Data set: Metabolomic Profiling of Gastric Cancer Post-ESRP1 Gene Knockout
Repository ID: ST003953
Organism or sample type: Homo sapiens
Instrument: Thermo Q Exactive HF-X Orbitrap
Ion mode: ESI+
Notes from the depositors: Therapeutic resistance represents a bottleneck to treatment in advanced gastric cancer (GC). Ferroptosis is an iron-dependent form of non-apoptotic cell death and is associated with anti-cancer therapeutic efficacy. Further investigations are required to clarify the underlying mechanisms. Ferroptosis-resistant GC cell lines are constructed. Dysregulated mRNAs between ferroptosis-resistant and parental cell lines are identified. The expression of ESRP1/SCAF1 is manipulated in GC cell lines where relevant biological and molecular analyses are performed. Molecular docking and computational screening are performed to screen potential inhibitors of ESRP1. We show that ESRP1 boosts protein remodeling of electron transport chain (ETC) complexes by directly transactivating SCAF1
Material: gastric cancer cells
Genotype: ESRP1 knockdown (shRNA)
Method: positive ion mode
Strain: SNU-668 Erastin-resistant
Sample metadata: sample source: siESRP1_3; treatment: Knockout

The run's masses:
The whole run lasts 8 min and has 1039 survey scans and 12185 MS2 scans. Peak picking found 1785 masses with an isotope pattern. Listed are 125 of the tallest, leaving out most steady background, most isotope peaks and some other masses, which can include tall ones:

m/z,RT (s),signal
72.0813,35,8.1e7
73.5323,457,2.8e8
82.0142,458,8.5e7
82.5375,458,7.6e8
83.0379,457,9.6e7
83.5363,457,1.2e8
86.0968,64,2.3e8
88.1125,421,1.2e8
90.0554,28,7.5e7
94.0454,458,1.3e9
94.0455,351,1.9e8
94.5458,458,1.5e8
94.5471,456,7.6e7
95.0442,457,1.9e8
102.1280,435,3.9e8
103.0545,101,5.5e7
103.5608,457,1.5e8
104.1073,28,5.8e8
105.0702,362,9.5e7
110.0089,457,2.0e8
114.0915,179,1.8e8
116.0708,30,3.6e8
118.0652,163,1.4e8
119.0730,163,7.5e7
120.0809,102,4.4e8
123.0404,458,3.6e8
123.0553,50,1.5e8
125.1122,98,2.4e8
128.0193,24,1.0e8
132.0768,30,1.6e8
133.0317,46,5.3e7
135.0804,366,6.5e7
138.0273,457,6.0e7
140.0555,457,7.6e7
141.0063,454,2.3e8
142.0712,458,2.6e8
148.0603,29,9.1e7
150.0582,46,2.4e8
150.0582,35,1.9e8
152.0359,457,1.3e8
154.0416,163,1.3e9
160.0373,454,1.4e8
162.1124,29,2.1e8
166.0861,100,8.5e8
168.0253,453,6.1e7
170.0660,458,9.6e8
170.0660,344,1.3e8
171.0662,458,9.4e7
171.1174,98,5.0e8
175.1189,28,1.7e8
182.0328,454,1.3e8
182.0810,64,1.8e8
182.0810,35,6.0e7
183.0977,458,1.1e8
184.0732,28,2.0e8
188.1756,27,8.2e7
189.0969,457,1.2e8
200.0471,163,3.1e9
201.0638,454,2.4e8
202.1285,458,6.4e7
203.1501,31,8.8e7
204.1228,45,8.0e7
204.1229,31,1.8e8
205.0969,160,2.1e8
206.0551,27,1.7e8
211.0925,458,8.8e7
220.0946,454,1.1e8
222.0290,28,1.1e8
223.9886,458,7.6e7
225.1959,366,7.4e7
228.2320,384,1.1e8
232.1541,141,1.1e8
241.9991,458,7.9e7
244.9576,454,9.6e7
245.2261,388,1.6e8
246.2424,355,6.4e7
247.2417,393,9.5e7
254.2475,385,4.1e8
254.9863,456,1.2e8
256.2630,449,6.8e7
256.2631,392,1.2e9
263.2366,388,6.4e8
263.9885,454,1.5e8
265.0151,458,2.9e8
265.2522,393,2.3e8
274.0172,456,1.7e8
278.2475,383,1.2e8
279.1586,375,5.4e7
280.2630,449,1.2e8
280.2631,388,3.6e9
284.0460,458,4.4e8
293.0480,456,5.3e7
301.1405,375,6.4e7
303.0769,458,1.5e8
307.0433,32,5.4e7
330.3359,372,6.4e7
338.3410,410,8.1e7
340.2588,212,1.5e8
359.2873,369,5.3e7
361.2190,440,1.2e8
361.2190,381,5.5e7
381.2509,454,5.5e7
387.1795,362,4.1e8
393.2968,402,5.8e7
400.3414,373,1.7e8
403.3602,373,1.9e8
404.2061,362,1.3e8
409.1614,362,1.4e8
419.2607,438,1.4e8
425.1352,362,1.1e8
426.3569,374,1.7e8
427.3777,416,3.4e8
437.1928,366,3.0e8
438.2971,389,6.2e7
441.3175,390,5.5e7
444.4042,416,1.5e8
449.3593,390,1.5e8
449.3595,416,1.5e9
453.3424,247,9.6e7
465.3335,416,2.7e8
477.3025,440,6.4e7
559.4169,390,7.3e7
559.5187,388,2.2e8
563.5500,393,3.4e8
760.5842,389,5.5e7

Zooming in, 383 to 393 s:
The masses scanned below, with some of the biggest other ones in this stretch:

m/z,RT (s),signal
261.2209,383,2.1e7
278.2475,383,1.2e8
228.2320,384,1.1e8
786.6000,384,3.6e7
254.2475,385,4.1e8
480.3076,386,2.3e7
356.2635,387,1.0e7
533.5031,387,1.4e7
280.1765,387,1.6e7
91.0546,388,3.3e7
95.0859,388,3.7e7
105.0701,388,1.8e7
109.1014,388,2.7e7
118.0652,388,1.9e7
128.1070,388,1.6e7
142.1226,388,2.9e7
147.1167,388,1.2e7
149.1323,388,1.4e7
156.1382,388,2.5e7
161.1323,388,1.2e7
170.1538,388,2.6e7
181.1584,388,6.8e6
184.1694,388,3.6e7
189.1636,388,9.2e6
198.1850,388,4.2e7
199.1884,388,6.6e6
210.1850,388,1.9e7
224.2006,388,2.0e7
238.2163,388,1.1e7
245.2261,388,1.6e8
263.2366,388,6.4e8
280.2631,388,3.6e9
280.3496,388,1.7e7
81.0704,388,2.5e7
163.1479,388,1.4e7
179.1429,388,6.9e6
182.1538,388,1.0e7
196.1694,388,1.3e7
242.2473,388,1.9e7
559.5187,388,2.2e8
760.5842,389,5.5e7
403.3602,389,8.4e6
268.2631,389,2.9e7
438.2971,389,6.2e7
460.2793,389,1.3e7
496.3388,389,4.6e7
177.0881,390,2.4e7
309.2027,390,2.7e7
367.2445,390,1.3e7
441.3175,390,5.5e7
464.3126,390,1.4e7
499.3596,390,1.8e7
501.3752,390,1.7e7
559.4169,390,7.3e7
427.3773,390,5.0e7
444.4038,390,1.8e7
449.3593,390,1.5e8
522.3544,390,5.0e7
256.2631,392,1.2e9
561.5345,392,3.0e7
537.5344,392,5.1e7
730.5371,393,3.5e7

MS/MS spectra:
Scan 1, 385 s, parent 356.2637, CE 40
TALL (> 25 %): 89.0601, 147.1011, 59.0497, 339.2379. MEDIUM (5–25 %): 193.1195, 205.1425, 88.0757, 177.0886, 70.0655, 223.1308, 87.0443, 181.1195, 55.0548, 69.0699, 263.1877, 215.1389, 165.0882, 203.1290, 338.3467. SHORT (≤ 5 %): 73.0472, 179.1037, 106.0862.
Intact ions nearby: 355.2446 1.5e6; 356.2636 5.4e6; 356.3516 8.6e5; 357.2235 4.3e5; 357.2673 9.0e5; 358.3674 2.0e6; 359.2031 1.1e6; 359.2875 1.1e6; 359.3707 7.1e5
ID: C16H38NO7+; most likely C16H34O7 as [M+NH4]+. No structure assigned. Confidence 0.87. Class: Organooxygen compounds.
Peaks: m/z 55.0548 C4H7+ | m/z 59.0497 C3H7O+ | m/z 69.0699 C5H9+ | m/z 87.0443 C4H7O2+ | m/z 89.0601 C4H9O2+ | m/z 147.1011 C7H15O3+ | m/z 339.2379 C16H35O7+ (loss of NH3)

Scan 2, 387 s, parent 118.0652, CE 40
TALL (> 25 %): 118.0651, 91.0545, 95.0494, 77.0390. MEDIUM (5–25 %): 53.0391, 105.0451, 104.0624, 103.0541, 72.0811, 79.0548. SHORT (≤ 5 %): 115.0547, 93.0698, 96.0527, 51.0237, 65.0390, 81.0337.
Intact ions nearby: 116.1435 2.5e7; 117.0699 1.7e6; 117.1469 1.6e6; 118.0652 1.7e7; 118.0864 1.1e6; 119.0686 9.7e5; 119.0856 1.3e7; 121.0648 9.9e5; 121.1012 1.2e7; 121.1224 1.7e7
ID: Ion formula probably C8H8N+. Possibly formed in the source. Confidence 0.64.
Peaks: m/z 53.0391 C4H5+ (loss of C4H3N) | m/z 77.0390 C6H5+ (loss of C2H3N) | m/z 79.0548 C6H7+ (loss of C2HN) | m/z 91.0545 C7H7+ (loss of HCN)

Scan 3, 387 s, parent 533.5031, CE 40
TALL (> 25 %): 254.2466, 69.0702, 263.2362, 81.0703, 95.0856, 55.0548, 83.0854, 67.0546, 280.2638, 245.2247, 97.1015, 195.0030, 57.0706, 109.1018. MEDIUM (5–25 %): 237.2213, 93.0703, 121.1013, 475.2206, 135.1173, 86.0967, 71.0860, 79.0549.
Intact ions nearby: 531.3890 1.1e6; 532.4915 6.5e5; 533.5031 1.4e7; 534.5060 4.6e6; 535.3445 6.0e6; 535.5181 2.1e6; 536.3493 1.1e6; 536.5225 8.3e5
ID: The ion is C32H66N2NaO2+. Confidence 0.92. Class: Fatty Acyls. Another ion of the same compound would help confirm this.
Peaks: m/z 55.0548 C4H7+ | m/z 57.0706 C4H9+ | m/z 67.0546 C5H7+ | m/z 69.0702 C5H9+ | m/z 71.0860 C5H11+ | m/z 79.0549 C6H7+ | m/z 81.0703 C6H9+ | m/z 83.0854 C6H11+ | m/z 86.0967 C5H12N+ | m/z 93.0703 C7H9+ | m/z 95.0856 C7H11+ | m/z 97.1015 C7H13+ | m/z 109.1018 C8H13+ | m/z 121.1013 C9H13+ | m/z 135.1173 C10H15+ | m/z 237.2213 C16H29O+ | m/z 280.2638 C18H34NO+

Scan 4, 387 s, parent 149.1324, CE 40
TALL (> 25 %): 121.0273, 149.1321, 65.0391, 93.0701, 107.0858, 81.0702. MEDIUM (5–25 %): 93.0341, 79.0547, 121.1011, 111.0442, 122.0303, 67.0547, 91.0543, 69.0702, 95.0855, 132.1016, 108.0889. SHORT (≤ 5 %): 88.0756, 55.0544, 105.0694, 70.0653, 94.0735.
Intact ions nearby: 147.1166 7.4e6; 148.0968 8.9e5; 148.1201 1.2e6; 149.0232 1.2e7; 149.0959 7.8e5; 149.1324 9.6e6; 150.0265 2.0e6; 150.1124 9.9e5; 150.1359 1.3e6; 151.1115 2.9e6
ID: The ion is C11H17+. Possibly formed in the source. Confidence 1.00. The spectrum may be mixed.
Peaks: m/z 55.0544 C4H7+ (loss of C7H10) | m/z 65.0391 C5H5+ (loss of C6H12) | m/z 67.0547 C5H7+ (loss of C6H10) | m/z 69.0702 C5H9+ (loss of C6H8) | m/z 79.0547 C6H7+ (loss of C5H10) | m/z 81.0702 C6H9+ (loss of C5H8) | m/z 91.0543 C7H7+ (loss of C4H10) | m/z 93.0701 C7H9+ (loss of C4H8) | m/z 95.0855 C7H11+ (loss of C4H6) | m/z 107.0858 C8H11+ (loss of C3H6) | m/z 121.1011 C9H13+ (loss of C2H4) | m/z 149.1321 C11H17+ precursor

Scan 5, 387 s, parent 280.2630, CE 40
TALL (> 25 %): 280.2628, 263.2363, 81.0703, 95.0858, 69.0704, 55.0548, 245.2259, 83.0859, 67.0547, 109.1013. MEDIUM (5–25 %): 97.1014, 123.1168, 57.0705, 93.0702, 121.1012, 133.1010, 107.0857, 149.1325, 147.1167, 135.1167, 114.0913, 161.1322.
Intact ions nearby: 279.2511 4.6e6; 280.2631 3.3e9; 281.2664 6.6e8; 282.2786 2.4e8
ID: The ion is C18H34NO+. Confidence 1.00. Class: Fatty Acyls.
Peaks: m/z 55.0548 C4H7+ | m/z 57.0705 C4H9+ | m/z 67.0547 C5H7+ | m/z 69.0704 C5H9+ | m/z 81.0703 C6H9+ | m/z 83.0859 C6H11+ | m/z 93.0702 C7H9+ | m/z 95.0858 C7H11+ | m/z 97.1014 C7H13+ | m/z 107.0857 C8H11+ | m/z 109.1013 C8H13+ | m/z 114.0913 C6H12NO+ | m/z 121.1012 C9H13+ | m/z 123.1168 C9H15+ | m/z 133.1010 C10H13+ | m/z 135.1167 C10H15+ | m/z 147.1167 C11H15+ | m/z 149.1325 C11H17+ | m/z 245.2259 C18H29+ (loss of H2O + NH3) | m/z 263.2363 C18H31O+ (loss of NH3) | m/z 280.2628 C18H34NO+ precursor

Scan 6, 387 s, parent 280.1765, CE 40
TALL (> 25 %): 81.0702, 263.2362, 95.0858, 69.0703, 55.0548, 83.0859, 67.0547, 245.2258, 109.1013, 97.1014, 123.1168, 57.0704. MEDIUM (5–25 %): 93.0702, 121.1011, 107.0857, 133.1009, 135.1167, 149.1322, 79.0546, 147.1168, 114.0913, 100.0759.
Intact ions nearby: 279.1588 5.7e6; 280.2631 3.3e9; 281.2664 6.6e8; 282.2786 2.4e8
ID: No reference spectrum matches. No formula scored well. Fragments with one fitting formula: 149.1322 C11H17+, 147.1168 C11H15+, 135.1167 C10H15+, 133.1009 C10H13+, 123.1168 C9H15+, 121.1011 C9H13+, 114.0913 C6H12NO+, 109.1013 C8H13+, 100.0759 C5H10NO+, 97.1014 C7H13+, 83.0859 C6H11+, 79.0546 C6H7+, 69.0703 C5H9+, 67.0547 C5H7+, 57.0704 C4H9+, 55.0548 C4H7+. The spectrum may be mixed.

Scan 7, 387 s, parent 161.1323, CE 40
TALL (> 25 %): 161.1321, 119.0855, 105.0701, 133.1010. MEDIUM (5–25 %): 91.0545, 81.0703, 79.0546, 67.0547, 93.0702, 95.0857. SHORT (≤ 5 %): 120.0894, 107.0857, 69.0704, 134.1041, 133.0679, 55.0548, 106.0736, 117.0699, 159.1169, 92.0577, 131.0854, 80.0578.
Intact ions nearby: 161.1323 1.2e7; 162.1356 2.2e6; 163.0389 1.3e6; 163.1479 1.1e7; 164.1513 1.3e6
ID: The ion is C12H17+. Confidence 0.99.
Peaks: m/z 55.0548 C4H7+ | m/z 67.0547 C5H7+ (loss of C7H10) | m/z 69.0704 C5H9+ (loss of C7H8) | m/z 79.0546 C6H7+ (loss of C6H10) | m/z 81.0703 C6H9+ (loss of C6H8) | m/z 91.0545 C7H7+ (loss of C5H10) | m/z 93.0702 C7H9+ (loss of C5H8) | m/z 95.0857 C7H11+ (loss of C5H6) | m/z 105.0701 C8H9+ (loss of C4H8) | m/z 107.0857 C8H11+ (loss of C4H6) | m/z 117.0699 C9H9+ (loss of C3H8) | m/z 119.0855 C9H11+ (loss of C3H6) | m/z 133.1010 C10H13+ (loss of C2H4) | m/z 161.1321 C12H17+ precursor

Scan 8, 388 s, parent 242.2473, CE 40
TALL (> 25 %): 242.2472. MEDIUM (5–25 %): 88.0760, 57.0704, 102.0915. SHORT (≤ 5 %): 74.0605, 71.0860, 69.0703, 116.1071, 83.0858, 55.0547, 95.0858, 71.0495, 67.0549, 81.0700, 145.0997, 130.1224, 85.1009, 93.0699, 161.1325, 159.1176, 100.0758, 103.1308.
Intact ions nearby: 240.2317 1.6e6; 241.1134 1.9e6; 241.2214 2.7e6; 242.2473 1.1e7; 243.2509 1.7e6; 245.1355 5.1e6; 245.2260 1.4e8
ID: [M+H]+ of C15H31NO; a weak lead is Pentadecanamide, CCCCCCCCCCCCCCC(N)=O or something close to it. Confidence 0.53. Class: Fatty Acyls.
Peaks: m/z 55.0547 C4H7+ | m/z 57.0704 C4H9+ | m/z 67.0549 C5H7+ | m/z 69.0703 C5H9+ | m/z 71.0495 C4H7O+ | m/z 71.0860 C5H11+ | m/z 74.0605 C3H8NO+ | m/z 81.0700 C6H9+ | m/z 83.0858 C6H11+ | m/z 85.1009 C6H13+ | m/z 88.0760 C4H10NO+ | m/z 93.0699 C7H9+ | m/z 95.0858 C7H11+ | m/z 100.0758 C5H10NO+ | m/z 102.0915 C5H12NO+ | m/z 116.1071 C6H14NO+ | m/z 130.1224 C7H16NO+ | m/z 242.2472 C15H32NO+ precursor
Ranked candidates for C15H31NO [M+H]+: Pentadecanamide, CCCCCCCCCCCCCCC(N)=O, p=29% | none of these, p=71%

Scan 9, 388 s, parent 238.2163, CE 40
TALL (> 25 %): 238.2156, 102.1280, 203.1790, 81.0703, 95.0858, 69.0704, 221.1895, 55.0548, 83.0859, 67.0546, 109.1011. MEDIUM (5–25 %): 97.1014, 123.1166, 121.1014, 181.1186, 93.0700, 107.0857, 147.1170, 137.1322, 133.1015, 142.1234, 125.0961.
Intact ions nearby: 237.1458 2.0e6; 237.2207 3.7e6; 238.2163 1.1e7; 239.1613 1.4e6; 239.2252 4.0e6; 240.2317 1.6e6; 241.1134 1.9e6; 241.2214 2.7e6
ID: Ion formula probably C15H28NO+. Confidence 0.69.
Peaks: m/z 55.0548 C4H7+ | m/z 67.0546 C5H7+ | m/z 69.0704 C5H9+ | m/z 81.0703 C6H9+ | m/z 83.0859 C6H11+ | m/z 93.0700 C7H9+ | m/z 95.0858 C7H11+ | m/z 97.1014 C7H13+ | m/z 102.1280 C6H16N+ | m/z 107.0857 C8H11+ | m/z 109.1011 C8H13+ | m/z 121.1014 C9H13+ | m/z 123.1166 C9H15+ | m/z 125.0961 C8H13O+ | m/z 137.1322 C10H17+ | m/z 142.1234 C8H16NO+ (loss of C7H12) | m/z 203.1790 C15H23+ (loss of H2O + NH3) | m/z 221.1895 C15H25O+ (loss of NH3) | m/z 238.2156 C15H28NO+ precursor

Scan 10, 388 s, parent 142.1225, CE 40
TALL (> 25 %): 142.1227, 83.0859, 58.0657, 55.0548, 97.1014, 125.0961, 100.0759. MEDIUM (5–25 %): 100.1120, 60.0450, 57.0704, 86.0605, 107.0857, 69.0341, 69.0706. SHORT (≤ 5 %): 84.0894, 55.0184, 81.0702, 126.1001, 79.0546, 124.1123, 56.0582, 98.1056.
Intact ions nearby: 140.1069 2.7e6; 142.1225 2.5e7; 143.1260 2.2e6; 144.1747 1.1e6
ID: The ion is C8H16NO+. Confidence 0.99.
Peaks: m/z 55.0184 C3H3O+ (loss of C5H13N) | m/z 55.0548 C4H7+ (loss of C4H9NO) | m/z 57.0704 C4H9+ (loss of C4H7NO) | m/z 58.0657 C3H8N+ (loss of C5H8O) | m/z 60.0450 C2H6NO+ (loss of C6H10) | m/z 69.0341 C4H5O+ (loss of C4H11N) | m/z 69.0706 C5H9+ (loss of C3H7NO) | m/z 81.0702 C6H9+ (loss of C2H7NO) | m/z 83.0859 C6H11+ (loss of C2H5NO) | m/z 86.0605 C4H8NO+ (loss of C4H8) | m/z 97.1014 C7H13+ (loss of CH3NO) | m/z 100.0759 C5H10NO+ (loss of C3H6) | m/z 100.1120 C6H14N+ (loss of C2H2O) | m/z 107.0857 C8H11+ (loss of H2O + NH3) | m/z 125.0961 C8H13O+ (loss of NH3) | m/z 142.1227 C8H16NO+ precursor

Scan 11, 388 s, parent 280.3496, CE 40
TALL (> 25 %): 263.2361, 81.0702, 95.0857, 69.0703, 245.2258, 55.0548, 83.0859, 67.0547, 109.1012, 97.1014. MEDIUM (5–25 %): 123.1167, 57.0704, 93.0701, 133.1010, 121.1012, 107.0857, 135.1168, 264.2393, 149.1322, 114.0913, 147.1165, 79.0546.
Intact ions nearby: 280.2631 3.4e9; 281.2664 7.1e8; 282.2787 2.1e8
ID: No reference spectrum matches. No formula scored well. Fragments with one fitting formula: 79.0546 C6H7+, 69.0703 C5H9+, 67.0547 C5H7+, 57.0704 C4H9+, 55.0548 C4H7+. The spectrum may be mixed.

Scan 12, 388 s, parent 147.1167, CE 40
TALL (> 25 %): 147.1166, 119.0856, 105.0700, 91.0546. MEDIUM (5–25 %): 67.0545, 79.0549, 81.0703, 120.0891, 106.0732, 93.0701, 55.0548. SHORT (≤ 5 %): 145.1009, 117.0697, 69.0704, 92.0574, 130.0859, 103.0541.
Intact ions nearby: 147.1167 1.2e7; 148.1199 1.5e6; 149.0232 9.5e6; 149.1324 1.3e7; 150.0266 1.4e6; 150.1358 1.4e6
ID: Appears at about the same time as scan 5, whose fragments include this mass, so it may be a piece formed before the scan. From this scan alone: The ion is C11H15+. Confidence 1.00.
Peaks: m/z 55.0548 C4H7+ (loss of C7H8) | m/z 67.0545 C5H7+ (loss of C6H8) | m/z 69.0704 C5H9+ (loss of C6H6) | m/z 79.0549 C6H7+ (loss of C5H8) | m/z 81.0703 C6H9+ (loss of C5H6) | m/z 91.0546 C7H7+ (loss of C4H8) | m/z 93.0701 C7H9+ (loss of C4H6) | m/z 105.0700 C8H9+ (loss of C3H6) | m/z 117.0697 C9H9+ (loss of C2H6) | m/z 119.0856 C9H11+ (loss of C2H4) | m/z 147.1166 C11H15+ precursor

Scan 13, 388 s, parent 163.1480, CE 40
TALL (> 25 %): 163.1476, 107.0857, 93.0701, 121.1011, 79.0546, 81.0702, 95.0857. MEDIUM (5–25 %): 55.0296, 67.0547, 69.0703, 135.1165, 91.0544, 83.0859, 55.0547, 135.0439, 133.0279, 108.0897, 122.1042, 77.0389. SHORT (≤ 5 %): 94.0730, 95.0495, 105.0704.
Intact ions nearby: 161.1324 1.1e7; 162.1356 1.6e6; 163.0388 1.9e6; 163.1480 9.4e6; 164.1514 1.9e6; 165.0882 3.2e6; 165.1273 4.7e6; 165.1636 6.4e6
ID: The ion is C12H19+. Confidence 1.00.
Peaks: m/z 55.0547 C4H7+ | m/z 67.0547 C5H7+ (loss of C7H12) | m/z 69.0703 C5H9+ (loss of C7H10) | m/z 77.0389 C6H5+ (loss of C6H14) | m/z 79.0546 C6H7+ (loss of C6H12) | m/z 81.0702 C6H9+ (loss of C6H10) | m/z 83.0859 C6H11+ (loss of C6H8) | m/z 91.0544 C7H7+ (loss of C5H12) | m/z 93.0701 C7H9+ (loss of C5H10) | m/z 95.0857 C7H11+ (loss of C5H8) | m/z 105.0704 C8H9+ (loss of C4H10) | m/z 107.0857 C8H11+ (loss of C4H8) | m/z 121.1011 C9H13+ (loss of C3H6) | m/z 135.1165 C10H15+ (loss of C2H4) | m/z 163.1476 C12H19+ precursor

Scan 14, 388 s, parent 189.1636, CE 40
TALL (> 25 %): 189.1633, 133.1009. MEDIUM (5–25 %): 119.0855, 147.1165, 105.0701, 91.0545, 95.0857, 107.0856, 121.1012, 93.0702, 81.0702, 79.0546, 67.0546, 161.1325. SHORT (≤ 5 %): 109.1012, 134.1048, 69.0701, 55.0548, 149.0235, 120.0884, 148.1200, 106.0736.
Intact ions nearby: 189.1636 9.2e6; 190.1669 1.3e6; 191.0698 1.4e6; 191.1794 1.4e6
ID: The ion is C14H21+. Confidence 1.00.
Peaks: m/z 55.0548 C4H7+ | m/z 67.0546 C5H7+ | m/z 69.0701 C5H9+ | m/z 79.0546 C6H7+ | m/z 81.0702 C6H9+ | m/z 91.0545 C7H7+ (loss of C7H14) | m/z 93.0702 C7H9+ (loss of C7H12) | m/z 95.0857 C7H11+ (loss of C7H10) | m/z 105.0701 C8H9+ (loss of C6H12) | m/z 107.0856 C8H11+ (loss of C6H10) | m/z 109.1012 C8H13+ (loss of C6H8) | m/z 119.0855 C9H11+ (loss of C5H10) | m/z 121.1012 C9H13+ (loss of C5H8) | m/z 133.1009 C10H13+ (loss of C4H8) | m/z 147.1165 C11H15+ (loss of C3H6) | m/z 161.1325 C12H17+ (loss of C2H4) | m/z 189.1633 C14H21+ precursor

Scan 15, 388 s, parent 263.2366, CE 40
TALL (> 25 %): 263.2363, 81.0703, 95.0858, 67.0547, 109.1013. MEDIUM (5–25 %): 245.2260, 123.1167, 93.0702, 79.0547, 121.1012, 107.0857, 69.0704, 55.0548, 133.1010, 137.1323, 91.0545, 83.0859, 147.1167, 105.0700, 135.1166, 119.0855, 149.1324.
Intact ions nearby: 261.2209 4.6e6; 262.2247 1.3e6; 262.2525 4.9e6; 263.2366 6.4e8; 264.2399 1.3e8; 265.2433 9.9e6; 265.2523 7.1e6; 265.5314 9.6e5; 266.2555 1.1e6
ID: Appears at about the same time as scan 5, whose fragments include this mass, so it may be a piece formed before the scan. From this scan alone: The ion is C18H31O+. Confidence 1.00. Class: Fatty Acyls.
Peaks: m/z 55.0548 C4H7+ | m/z 67.0547 C5H7+ | m/z 69.0704 C5H9+ | m/z 79.0547 C6H7+ | m/z 81.0703 C6H9+ | m/z 83.0859 C6H11+ | m/z 91.0545 C7H7+ | m/z 93.0702 C7H9+ | m/z 95.0858 C7H11+ | m/z 105.0700 C8H9+ | m/z 107.0857 C8H11+ | m/z 109.1013 C8H13+ | m/z 119.0855 C9H11+ | m/z 121.1012 C9H13+ | m/z 123.1167 C9H15+ | m/z 133.1010 C10H13+ | m/z 135.1166 C10H15+ | m/z 137.1323 C10H17+ | m/z 147.1167 C11H15+ | m/z 149.1324 C11H17+ | m/z 245.2260 C18H29+ (loss of H2O) | m/z 263.2363 C18H31O+ precursor

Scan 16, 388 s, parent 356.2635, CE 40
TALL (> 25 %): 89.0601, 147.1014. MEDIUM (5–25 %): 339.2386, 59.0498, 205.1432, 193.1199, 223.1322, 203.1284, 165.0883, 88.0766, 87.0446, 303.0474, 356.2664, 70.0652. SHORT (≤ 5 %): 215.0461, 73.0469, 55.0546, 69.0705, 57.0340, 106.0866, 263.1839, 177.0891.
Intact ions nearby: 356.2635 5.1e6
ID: C16H38NO7+; most likely C16H34O7 as [M+NH4]+. No structure assigned. Confidence 0.86. Class: Organooxygen compounds.
Peaks: m/z 55.0546 C4H7+ | m/z 57.0340 C3H5O+ | m/z 59.0498 C3H7O+ | m/z 69.0705 C5H9+ | m/z 87.0446 C4H7O2+ | m/z 89.0601 C4H9O2+ | m/z 147.1014 C7H15O3+ | m/z 339.2386 C16H35O7+ (loss of NH3) | m/z 356.2664 C16H38NO7+ precursor

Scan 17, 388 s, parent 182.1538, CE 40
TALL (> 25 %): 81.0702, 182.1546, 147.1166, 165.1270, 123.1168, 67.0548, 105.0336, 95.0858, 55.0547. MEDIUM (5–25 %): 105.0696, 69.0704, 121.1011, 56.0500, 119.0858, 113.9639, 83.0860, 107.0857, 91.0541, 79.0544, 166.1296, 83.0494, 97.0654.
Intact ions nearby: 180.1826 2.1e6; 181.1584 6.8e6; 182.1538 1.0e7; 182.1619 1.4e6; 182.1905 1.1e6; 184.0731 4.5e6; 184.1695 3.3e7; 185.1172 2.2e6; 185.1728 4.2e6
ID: The ion is C11H20NO+. Confidence 0.97.
Peaks: m/z 55.0547 C4H7+ | m/z 56.0500 C3H6N+ | m/z 67.0548 C5H7+ | m/z 69.0704 C5H9+ | m/z 79.0544 C6H7+ | m/z 81.0702 C6H9+ | m/z 83.0494 C5H7O+ (loss of C6H13N) | m/z 83.0860 C6H11+ (loss of C5H9NO) | m/z 91.0541 C7H7+ | m/z 95.0858 C7H11+ (loss of C4H9NO) | m/z 97.0654 C6H9O+ (loss of C5H11N) | m/z 105.0696 C8H9+ | m/z 107.0857 C8H11+ (loss of C3H9NO) | m/z 119.0858 C9H11+ | m/z 121.1011 C9H13+ (loss of C2H7NO) | m/z 123.1168 C9H15+ (loss of C2H5NO) | m/z 147.1166 C11H15+ (loss of H2O + NH3) | m/z 165.1270 C11H17O+ (loss of NH3) | m/z 182.1546 C11H20NO+ precursor

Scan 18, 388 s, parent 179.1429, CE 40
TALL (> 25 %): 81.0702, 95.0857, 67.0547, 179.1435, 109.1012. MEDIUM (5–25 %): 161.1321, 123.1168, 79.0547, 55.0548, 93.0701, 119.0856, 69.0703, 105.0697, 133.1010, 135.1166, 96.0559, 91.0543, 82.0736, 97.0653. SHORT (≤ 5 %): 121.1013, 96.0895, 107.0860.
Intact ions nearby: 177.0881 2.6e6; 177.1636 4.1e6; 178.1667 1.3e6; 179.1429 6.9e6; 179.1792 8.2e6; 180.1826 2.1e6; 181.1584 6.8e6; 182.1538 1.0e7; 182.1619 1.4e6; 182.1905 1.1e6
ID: The ion is C12H19O+. Confidence 1.00.
Peaks: m/z 55.0548 C4H7+ | m/z 67.0547 C5H7+ | m/z 69.0703 C5H9+ | m/z 79.0547 C6H7+ | m/z 81.0702 C6H9+ (loss of C6H10O) | m/z 91.0543 C7H7+ (loss of C5H12O) | m/z 93.0701 C7H9+ (loss of C5H10O) | m/z 95.0857 C7H11+ (loss of C5H8O) | m/z 97.0653 C6H9O+ (loss of C6H10) | m/z 105.0697 C8H9+ (loss of C4H10O) | m/z 109.1012 C8H13+ (loss of C4H6O) | m/z 119.0856 C9H11+ (loss of C3H8O) | m/z 121.1013 C9H13+ (loss of C3H6O) | m/z 123.1168 C9H15+ (loss of C3H4O) | m/z 133.1010 C10H13+ (loss of C2H6O) | m/z 135.1166 C10H15+ (loss of C2H4O) | m/z 161.1321 C12H17+ (loss of H2O) | m/z 179.1435 C12H19O+ precursor
Ranked candidates for C12H18O [M+H]+: 2-(cyclohexen-1-yl)cyclohexan-1-one, O=C1CCCCC1C1=CCCCC1, p=11% | none of these, p=89%

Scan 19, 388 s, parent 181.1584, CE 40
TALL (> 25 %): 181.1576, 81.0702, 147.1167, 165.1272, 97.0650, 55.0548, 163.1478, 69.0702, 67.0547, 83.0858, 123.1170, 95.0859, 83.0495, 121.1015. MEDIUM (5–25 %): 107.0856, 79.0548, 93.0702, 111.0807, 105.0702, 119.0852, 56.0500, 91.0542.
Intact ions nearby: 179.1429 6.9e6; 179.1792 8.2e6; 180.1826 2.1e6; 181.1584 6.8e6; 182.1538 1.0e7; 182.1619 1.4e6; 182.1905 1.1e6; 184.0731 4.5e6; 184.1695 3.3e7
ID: The ion is C12H21O+. Confidence 0.99.
Peaks: m/z 55.0548 C4H7+ | m/z 67.0547 C5H7+ | m/z 69.0702 C5H9+ | m/z 79.0548 C6H7+ | m/z 81.0702 C6H9+ | m/z 83.0495 C5H7O+ (loss of C7H14) | m/z 83.0858 C6H11+ (loss of C6H10O) | m/z 91.0542 C7H7+ | m/z 93.0702 C7H9+ (loss of C5H12O) | m/z 95.0859 C7H11+ (loss of C5H10O) | m/z 97.0650 C6H9O+ (loss of C6H12) | m/z 107.0856 C8H11+ (loss of C4H10O) | m/z 111.0807 C7H11O+ (loss of C5H10) | m/z 119.0852 C9H11+ | m/z 121.1015 C9H13+ (loss of C3H8O) | m/z 123.1170 C9H15+ (loss of C3H6O) | m/z 147.1167 C11H15+ | m/z 163.1478 C12H19+ (loss of H2O) | m/z 165.1272 C11H17O+ (loss of CH4) | m/z 181.1576 C12H21O+ precursor

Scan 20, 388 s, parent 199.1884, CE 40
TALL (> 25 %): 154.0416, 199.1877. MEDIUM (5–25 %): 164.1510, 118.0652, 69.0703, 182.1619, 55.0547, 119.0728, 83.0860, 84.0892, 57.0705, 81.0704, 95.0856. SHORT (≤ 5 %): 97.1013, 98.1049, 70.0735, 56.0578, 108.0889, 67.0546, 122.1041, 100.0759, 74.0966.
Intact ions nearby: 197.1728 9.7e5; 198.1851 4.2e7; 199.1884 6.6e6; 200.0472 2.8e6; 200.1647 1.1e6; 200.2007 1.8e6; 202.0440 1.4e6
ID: The ion is C12H24NO+. The selected precursor is its M+1 isotope peak.

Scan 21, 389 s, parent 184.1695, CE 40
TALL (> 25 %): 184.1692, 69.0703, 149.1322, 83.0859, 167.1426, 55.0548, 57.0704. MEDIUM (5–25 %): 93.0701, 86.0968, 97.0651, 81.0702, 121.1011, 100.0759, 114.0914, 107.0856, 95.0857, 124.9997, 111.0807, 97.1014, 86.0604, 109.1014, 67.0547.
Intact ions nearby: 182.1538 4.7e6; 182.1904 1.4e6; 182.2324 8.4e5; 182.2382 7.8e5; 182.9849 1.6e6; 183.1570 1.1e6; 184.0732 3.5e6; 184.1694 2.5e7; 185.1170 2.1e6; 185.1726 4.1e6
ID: The ion is C11H22NO+. Confidence 0.99.
Peaks: m/z 55.0548 C4H7+ | m/z 57.0704 C4H9+ | m/z 67.0547 C5H7+ | m/z 69.0703 C5H9+ | m/z 81.0702 C6H9+ | m/z 83.0859 C6H11+ | m/z 86.0604 C4H8NO+ (loss of C7H14) | m/z 86.0968 C5H12N+ (loss of C6H10O) | m/z 93.0701 C7H9+ | m/z 95.0857 C7H11+ (loss of C4H11NO) | m/z 97.0651 C6H9O+ (loss of C5H13N) | m/z 97.1014 C7H13+ (loss of C4H9NO) | m/z 100.0759 C5H10NO+ (loss of C6H12) | m/z 107.0856 C8H11+ | m/z 109.1014 C8H13+ (loss of C3H9NO) | m/z 111.0807 C7H11O+ (loss of C4H11N) | m/z 114.0914 C6H12NO+ (loss of C5H10) | m/z 121.1011 C9H13+ | m/z 149.1322 C11H17+ (loss of H2O + NH3) | m/z 167.1426 C11H19O+ (loss of NH3) | m/z 184.1692 C11H22NO+ precursor

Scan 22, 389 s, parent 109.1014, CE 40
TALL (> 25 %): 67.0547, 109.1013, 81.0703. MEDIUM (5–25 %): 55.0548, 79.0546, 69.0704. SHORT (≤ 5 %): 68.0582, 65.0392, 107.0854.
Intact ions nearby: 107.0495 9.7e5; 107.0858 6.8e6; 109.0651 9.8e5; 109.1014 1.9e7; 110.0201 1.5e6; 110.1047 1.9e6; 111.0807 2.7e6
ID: Comes out with scan 3, which has this ion among its fragments, so it may be a piece formed before the scan. From this scan alone: The ion is C8H13+. Possibly formed in the source. Confidence 1.00.
Peaks: m/z 55.0548 C4H7+ (loss of C4H6) | m/z 67.0547 C5H7+ (loss of C3H6) | m/z 69.0704 C5H9+ (loss of C3H4) | m/z 79.0546 C6H7+ (loss of C2H6) | m/z 81.0703 C6H9+ (loss of C2H4) | m/z 109.1013 C8H13+ precursor

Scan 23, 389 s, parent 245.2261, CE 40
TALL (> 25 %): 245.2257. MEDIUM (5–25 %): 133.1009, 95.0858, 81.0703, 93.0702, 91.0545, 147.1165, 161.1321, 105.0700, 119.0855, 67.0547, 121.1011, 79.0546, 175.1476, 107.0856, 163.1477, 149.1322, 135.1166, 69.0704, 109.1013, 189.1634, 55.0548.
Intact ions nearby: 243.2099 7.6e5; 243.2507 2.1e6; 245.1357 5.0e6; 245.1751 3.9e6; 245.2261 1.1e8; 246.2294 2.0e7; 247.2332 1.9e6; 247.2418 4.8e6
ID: Appears at about the same time as scan 5, which has this ion among its fragments, so it may be a piece broken off in the ion source. From this scan alone: The ion is C18H29+. Confidence 1.00.
Peaks: m/z 55.0548 C4H7+ | m/z 67.0547 C5H7+ | m/z 69.0704 C5H9+ | m/z 79.0546 C6H7+ | m/z 81.0703 C6H9+ | m/z 91.0545 C7H7+ | m/z 93.0702 C7H9+ | m/z 95.0858 C7H11+ | m/z 105.0700 C8H9+ | m/z 107.0856 C8H11+ | m/z 109.1013 C8H13+ | m/z 119.0855 C9H11+ | m/z 121.1011 C9H13+ | m/z 133.1009 C10H13+ | m/z 135.1166 C10H15+ | m/z 147.1165 C11H15+ (loss of C7H14) | m/z 149.1322 C11H17+ (loss of C7H12) | m/z 161.1321 C12H17+ (loss of C6H12) | m/z 163.1477 C12H19+ (loss of C6H10) | m/z 175.1476 C13H19+ (loss of C5H10) | m/z 189.1634 C14H21+ (loss of C4H8) | m/z 245.2257 C18H29+ precursor

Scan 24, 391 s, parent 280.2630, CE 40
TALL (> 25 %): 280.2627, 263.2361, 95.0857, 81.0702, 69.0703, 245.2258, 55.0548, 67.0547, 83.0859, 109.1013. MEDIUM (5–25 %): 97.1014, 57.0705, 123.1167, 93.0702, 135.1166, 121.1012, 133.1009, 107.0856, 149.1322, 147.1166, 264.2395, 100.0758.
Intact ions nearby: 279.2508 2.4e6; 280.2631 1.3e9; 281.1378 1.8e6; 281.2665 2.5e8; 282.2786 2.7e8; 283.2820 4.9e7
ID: The ion is C18H34NO+. Confidence 1.00. Class: Fatty Acyls. Possibly formed in the source.
Peaks: m/z 55.0548 C4H7+ | m/z 57.0705 C4H9+ | m/z 67.0547 C5H7+ | m/z 69.0703 C5H9+ | m/z 81.0702 C6H9+ | m/z 83.0859 C6H11+ | m/z 93.0702 C7H9+ | m/z 95.0857 C7H11+ | m/z 97.1014 C7H13+ | m/z 100.0758 C5H10NO+ | m/z 107.0856 C8H11+ | m/z 109.1013 C8H13+ | m/z 121.1012 C9H13+ | m/z 123.1167 C9H15+ | m/z 133.1009 C10H13+ | m/z 135.1166 C10H15+ | m/z 147.1166 C11H15+ | m/z 149.1322 C11H17+ | m/z 245.2258 C18H29+ (loss of H2O + NH3) | m/z 280.2627 C18H34NO+ precursor

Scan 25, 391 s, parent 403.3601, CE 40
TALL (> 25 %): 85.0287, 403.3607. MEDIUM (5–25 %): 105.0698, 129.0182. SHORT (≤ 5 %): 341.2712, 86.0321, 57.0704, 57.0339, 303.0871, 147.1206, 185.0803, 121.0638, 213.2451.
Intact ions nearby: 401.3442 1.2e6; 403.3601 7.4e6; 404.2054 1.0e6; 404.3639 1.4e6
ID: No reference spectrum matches. No formula scored well. Fragments with one fitting formula: 105.0698 C8H9+, 85.0287 C4H5O2+.

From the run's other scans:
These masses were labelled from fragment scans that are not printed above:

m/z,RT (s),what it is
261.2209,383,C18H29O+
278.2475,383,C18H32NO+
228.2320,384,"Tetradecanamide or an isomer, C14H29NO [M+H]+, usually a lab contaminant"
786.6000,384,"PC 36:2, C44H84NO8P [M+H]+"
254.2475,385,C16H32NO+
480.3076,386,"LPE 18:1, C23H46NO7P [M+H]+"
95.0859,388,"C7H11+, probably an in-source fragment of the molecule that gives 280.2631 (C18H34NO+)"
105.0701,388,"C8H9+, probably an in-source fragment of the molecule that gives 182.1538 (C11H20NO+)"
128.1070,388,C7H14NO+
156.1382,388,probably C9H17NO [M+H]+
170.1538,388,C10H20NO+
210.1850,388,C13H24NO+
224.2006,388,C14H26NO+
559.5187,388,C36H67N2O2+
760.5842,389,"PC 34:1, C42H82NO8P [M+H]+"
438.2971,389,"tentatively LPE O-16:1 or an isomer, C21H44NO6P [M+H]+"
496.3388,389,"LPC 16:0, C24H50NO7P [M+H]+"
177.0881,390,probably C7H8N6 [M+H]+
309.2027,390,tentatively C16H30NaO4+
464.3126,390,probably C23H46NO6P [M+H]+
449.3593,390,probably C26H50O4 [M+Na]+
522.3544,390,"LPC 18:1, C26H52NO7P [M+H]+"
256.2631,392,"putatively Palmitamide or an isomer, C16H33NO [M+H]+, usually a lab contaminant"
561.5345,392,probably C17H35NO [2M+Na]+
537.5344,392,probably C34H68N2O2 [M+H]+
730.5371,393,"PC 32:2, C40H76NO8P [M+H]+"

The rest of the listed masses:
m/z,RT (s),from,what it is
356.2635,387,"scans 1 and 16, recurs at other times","probably C16H34O7 [M+NH4]+ (perhaps background, or a peak's tail)"
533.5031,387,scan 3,probably C32H66N2NaO2+
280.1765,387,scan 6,unknown
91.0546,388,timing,probably an in-source fragment of the molecule that gives 118.0652 (tentatively C8H8N+)
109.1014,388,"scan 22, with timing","C8H13+, probably an in-source fragment of the molecule that gives 280.2631 (C18H34NO+)"
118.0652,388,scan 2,tentatively C8H8N+
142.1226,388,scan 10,C8H16NO+
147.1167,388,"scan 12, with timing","C11H15+, probably an in-source fragment of the molecule that gives 280.2631 (C18H34NO+)"
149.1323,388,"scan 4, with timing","C11H17+, probably an in-source fragment of the molecule that gives 280.2631 (C18H34NO+)"
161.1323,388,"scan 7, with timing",probably [M+H-H2O]+ of the molecule that gives 179.1429 (C12H18O)
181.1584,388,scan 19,"C12H21O+, which with 198.1850 and 163.1479 fits [M+H]+ of C12H20O"
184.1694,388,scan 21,C11H22NO+
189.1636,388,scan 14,C14H21+
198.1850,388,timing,probably [M+NH4]+ of the molecule that gives 181.1584 (C12H20O)
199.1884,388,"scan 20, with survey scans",probably an isotope peak of 198.1850
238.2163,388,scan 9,tentatively C15H28NO+
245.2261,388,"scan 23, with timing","C18H29+, probably an in-source fragment of the molecule that gives 280.2631 (C18H34NO+)"
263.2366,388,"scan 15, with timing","C18H31O+, probably an in-source fragment of the molecule that gives 280.2631 (C18H34NO+)"
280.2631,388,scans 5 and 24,C18H34NO+
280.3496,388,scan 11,unknown
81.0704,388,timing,probably an in-source fragment of the molecule that gives 280.2631 (C18H34NO+)
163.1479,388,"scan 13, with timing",probably [M+H-H2O]+ of the molecule that gives 181.1584 (C12H20O)
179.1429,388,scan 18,"C12H19O+, which with 196.1694 and 161.1323 fits [M+H]+ of C12H18O"
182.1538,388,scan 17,C11H20NO+
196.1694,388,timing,probably [M+NH4]+ of the molecule that gives 179.1429 (C12H18O)
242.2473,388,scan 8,"tentatively Pentadecanamide or an isomer, C15H31NO [M+H]+"
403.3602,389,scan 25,unknown
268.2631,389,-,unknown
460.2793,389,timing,probably [M+Na]+ of the molecule that gives 438.2971 (tentatively LPE O-16:1 or an isomer)
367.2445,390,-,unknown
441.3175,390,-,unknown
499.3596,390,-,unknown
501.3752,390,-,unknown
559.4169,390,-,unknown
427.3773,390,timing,probably [M+H]+ of the molecule that gives 449.3593 (C26H50O4)
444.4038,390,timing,probably [M+NH4]+ of the molecule that gives 449.3593 (C26H50O4)

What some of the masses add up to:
- At 388 s, 3 masses probably come from one molecule, C12H20O: 181.1584 [M+H]+, 198.1850 [M+NH4]+ and 163.1479 [M+H-H2O]+.
- At 388 s, 3 masses probably come from one molecule, C12H18O: 179.1429 [M+H]+, 196.1694 [M+NH4]+ and 161.1323 [M+H-H2O]+.
- At 389 s, 2 masses probably come from one molecule, tentatively LPE O-16:1 or an isomer (C21H44NO6P): 438.2971 [M+H]+ and 460.2793 [M+Na]+.
- At 390 s, 3 masses probably come from one molecule, C26H50O4: 449.3593 [M+Na]+, 427.3773 [M+H]+ and 444.4038 [M+NH4]+.